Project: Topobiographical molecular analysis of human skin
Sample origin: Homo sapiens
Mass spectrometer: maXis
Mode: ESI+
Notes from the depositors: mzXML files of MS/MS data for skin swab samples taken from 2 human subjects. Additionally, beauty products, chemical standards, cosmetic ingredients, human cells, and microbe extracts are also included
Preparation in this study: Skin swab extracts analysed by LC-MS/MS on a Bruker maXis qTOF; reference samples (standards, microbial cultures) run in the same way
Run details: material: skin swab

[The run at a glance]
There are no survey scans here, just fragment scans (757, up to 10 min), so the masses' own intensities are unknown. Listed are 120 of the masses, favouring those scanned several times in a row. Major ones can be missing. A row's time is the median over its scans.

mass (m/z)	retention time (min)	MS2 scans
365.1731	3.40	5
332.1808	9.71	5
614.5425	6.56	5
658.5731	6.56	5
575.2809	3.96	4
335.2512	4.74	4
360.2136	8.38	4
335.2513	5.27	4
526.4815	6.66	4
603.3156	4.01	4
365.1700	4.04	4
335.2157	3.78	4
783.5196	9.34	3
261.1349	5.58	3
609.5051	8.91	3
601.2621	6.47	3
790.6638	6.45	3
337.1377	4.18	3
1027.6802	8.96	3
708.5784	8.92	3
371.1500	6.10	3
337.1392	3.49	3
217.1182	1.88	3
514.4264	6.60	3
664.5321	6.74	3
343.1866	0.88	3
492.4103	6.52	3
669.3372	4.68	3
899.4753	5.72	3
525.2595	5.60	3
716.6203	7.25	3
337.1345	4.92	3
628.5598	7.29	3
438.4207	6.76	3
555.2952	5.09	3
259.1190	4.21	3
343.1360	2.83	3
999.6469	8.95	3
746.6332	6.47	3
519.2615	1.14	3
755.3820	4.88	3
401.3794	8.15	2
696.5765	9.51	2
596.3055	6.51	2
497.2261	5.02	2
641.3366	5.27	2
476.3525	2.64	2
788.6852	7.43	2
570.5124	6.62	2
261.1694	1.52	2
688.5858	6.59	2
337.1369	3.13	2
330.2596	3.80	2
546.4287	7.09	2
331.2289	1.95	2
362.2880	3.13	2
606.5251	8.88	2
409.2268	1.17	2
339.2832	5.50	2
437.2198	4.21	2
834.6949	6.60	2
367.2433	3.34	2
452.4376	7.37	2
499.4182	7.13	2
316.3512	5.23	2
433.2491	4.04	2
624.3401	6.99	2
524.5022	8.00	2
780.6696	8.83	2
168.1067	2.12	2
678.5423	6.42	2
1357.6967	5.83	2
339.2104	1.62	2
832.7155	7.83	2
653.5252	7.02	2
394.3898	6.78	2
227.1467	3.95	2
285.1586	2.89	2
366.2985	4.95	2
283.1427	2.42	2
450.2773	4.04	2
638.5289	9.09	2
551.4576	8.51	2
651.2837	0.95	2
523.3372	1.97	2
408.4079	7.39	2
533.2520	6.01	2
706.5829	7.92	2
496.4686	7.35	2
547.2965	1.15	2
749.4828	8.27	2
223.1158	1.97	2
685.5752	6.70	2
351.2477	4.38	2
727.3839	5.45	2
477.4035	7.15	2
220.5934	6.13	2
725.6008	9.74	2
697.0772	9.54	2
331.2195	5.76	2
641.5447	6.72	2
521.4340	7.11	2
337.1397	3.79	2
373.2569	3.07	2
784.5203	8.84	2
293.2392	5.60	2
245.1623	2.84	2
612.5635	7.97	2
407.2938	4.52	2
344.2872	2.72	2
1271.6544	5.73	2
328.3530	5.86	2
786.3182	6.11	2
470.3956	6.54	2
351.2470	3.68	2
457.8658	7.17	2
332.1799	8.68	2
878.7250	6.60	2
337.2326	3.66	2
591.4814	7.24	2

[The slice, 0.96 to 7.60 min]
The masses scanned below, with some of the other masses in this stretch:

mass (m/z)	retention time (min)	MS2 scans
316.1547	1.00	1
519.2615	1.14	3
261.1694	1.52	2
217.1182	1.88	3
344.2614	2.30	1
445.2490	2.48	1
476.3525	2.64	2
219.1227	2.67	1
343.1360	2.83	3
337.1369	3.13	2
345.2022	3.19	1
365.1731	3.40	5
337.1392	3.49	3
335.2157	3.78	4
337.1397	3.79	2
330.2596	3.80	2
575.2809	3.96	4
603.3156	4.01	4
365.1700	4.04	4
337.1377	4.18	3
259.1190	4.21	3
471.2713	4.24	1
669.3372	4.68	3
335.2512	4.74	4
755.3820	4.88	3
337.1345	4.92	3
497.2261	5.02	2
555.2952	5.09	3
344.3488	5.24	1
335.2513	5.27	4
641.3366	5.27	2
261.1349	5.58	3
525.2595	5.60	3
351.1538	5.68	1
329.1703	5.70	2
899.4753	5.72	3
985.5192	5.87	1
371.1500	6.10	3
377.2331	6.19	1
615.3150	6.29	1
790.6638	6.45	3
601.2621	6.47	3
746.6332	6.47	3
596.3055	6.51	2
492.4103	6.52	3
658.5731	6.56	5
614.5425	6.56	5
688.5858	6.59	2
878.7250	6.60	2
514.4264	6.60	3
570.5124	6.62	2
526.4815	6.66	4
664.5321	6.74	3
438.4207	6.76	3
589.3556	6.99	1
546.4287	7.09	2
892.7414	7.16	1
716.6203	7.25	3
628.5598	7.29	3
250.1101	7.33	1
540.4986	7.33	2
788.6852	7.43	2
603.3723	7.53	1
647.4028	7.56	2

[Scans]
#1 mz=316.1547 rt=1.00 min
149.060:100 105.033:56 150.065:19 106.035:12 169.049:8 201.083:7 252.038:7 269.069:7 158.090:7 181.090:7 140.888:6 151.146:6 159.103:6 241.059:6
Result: Best ion formula, uncertain: C18H22NO4+.
Annotated peaks: 105.033 C7H5O+; 149.060 C9H9O2+; 169.049 C8H9O4+

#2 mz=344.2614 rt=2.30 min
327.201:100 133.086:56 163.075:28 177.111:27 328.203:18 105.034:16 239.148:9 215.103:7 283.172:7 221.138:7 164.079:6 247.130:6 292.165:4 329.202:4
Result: Best ion formula, uncertain: C22H34NO2+. This scan alone may not settle the call. Some main peaks are unassigned, so the spectrum may be mixed.

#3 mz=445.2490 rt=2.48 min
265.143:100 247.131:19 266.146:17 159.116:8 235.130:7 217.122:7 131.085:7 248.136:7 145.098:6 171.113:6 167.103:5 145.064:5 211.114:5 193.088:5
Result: Best ion formula, uncertain: C22H37O9+.
Annotated peaks: 131.085 C10H11+; 145.064 C10H9O+; 159.116 C12H15+; 217.122 C14H17O2+; 235.130 C14H19O3+; 265.143 C15H21O4+

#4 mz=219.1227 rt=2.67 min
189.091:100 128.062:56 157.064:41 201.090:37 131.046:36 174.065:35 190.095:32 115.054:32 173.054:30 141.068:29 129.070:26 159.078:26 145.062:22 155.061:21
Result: Best ion formula, uncertain: C10H19O5+. This scan alone may not settle the call. Some main peaks are unassigned, so the spectrum may be mixed.

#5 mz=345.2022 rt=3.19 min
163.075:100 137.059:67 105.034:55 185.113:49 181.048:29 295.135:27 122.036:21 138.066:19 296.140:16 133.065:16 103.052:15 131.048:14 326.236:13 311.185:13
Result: Best ion formula, uncertain: C21H29O4+. This scan alone may not settle the call.
Annotated peaks: 103.052 C8H7+; 105.034 C7H5O+; 131.048 C9H7O+; 133.065 C9H9O+; 137.059 C8H9O2+; 163.075 C10H11O2+; 181.048 C9H9O4+

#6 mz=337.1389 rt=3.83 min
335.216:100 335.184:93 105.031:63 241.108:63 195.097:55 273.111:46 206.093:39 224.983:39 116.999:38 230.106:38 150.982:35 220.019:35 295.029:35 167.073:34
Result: Best ion formula, uncertain: C19H22NaO4+. This ion alone may not settle the call.

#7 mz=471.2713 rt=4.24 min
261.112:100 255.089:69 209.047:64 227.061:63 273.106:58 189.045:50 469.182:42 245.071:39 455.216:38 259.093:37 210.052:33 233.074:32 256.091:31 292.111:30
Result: Best ion formula, uncertain: C26H40NaO6+. This ion alone may not settle the call.

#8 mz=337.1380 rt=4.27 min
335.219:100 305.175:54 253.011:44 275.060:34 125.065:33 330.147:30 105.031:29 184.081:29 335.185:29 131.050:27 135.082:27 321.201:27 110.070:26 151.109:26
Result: Best ion formula, uncertain: C19H22NaO4+. This ion alone may not settle the call.

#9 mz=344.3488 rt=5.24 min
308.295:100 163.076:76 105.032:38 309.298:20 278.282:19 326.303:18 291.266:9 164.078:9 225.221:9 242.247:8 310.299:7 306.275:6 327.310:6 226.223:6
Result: Best ion formula, uncertain: C21H46NO2+. This scan alone may not settle the call. Some main peaks are unassigned, so the spectrum may be mixed.

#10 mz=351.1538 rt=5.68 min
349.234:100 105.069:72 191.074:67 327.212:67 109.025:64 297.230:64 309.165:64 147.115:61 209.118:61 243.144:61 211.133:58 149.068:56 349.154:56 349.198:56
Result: Best ion formula, uncertain: C20H24NaO4+. This ion alone may not settle the call.

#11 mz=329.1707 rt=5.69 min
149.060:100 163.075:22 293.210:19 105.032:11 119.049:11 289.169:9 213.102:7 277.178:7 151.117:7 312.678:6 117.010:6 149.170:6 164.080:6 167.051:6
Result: Best ion formula, uncertain: C20H25O4+. This scan alone may not settle the call.
Annotated peaks: 105.032 C7H5O+; 119.049 C8H7O+; 149.060 C9H9O2+; 163.075 C10H11O2+

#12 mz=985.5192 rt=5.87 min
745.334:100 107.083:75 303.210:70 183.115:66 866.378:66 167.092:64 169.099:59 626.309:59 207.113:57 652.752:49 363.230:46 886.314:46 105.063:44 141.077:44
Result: Best ion formula, uncertain: C51H78NaO17+. This ion alone may not settle the call.
Annotated peaks: 167.092 C6H15O5+; 303.210 C23H27+

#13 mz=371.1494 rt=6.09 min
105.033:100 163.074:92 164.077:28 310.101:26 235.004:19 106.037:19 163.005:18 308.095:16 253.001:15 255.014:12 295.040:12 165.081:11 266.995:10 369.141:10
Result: Best ion formula, uncertain: C21H23O6+.
Annotated peaks: 105.033 C7H5O+; 163.074 C10H11O2+

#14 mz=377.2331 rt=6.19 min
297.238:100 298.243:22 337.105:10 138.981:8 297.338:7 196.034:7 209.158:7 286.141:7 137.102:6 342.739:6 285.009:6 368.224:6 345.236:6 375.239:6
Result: Best ion formula, uncertain: C20H34NaO5+. This ion alone may not settle the call.

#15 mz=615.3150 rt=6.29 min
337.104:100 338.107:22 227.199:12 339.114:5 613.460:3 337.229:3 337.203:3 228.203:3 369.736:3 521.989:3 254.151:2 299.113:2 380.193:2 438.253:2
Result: Best ion formula, uncertain: C32H48NaO10+.
Annotated peaks: 227.199 C14H27O2+

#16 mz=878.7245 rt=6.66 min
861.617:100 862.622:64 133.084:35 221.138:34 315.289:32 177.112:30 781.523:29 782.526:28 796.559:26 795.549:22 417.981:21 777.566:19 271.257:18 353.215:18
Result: Best ion formula, uncertain: C56H96NO6+.

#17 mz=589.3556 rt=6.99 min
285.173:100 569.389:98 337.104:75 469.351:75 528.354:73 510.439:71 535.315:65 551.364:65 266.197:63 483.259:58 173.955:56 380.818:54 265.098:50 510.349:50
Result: Best ion formula, uncertain: C27H57O11S+. This ion alone may not settle the call.

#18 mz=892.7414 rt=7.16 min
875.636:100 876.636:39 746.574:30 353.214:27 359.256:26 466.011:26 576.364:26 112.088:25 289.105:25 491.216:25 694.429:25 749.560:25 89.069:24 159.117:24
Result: Best ion formula, uncertain: C57H98NO6+.

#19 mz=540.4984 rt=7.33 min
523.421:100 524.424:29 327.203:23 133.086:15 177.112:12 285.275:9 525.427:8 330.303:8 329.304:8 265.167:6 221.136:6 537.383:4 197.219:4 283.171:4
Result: Best ion formula, uncertain: C33H66NO4+. Some main peaks are unassigned, so the spectrum may be mixed.

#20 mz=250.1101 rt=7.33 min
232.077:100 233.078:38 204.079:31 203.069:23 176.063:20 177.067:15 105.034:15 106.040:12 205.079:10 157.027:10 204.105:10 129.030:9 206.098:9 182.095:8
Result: Reads as metal adduct ion.

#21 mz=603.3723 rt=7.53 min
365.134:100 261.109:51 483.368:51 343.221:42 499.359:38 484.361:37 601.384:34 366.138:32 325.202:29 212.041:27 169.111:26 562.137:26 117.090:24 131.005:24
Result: Best ion formula, uncertain: C28H59O11S+. This ion alone may not settle the call.

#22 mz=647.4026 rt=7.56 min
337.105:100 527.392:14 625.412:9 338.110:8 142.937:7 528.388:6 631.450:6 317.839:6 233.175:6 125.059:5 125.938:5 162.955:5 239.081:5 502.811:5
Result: Best ion formula, uncertain: C30H63O12S+. This ion alone may not settle the call.

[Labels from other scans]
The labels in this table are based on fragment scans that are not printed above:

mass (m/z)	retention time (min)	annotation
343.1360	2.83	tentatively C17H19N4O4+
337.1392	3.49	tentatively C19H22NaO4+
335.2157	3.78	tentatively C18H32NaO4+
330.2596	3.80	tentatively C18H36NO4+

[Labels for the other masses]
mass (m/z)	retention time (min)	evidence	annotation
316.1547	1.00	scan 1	tentatively C18H22NO4+
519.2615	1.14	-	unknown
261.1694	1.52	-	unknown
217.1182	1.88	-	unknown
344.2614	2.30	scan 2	tentatively C22H34NO2+ (the spectrum may be mixed)
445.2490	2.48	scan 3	tentatively C22H37O9+
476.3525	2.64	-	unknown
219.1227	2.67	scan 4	tentatively C10H19O5+ (the spectrum may be mixed)
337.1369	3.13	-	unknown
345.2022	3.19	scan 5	tentatively C21H29O4+
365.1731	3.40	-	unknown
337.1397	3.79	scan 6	tentatively C19H22NaO4+
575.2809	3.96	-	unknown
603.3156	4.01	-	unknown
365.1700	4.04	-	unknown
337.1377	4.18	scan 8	tentatively C19H22NaO4+
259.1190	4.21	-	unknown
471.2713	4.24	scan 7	tentatively C26H40NaO6+
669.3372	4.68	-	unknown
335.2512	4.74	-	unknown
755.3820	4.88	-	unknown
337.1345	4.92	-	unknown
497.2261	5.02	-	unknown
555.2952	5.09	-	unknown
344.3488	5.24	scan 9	tentatively C21H46NO2+ (the spectrum may be mixed)
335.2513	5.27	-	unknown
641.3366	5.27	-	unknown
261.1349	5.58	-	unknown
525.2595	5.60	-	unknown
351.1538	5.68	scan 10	tentatively C20H24NaO4+
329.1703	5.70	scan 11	tentatively C20H25O4+
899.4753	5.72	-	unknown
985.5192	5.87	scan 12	tentatively C51H78NaO17+
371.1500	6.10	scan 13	tentatively C21H23O6+
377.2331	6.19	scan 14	tentatively C20H34NaO5+
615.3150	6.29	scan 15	tentatively C32H48NaO10+
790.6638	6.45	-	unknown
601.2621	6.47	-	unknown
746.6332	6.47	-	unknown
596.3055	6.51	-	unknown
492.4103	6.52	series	likely an ethoxylated polymer, in a series with steps of C2H4O
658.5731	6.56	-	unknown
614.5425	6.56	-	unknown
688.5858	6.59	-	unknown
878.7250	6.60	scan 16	tentatively C56H96NO6+
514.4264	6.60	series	likely an ethoxylated polymer, in a series with steps of C2H4O
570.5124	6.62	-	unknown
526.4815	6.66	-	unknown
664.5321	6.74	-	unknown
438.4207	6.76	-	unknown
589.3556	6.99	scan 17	tentatively C27H57O11S+
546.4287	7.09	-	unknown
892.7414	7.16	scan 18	tentatively C57H98NO6+
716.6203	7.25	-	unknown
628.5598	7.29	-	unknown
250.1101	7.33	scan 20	probably a metal adduct ion
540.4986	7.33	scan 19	tentatively C33H66NO4+ (the spectrum may be mixed)
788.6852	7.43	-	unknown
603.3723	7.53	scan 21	tentatively C28H59O11S+
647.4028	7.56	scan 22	tentatively C30H63O12S+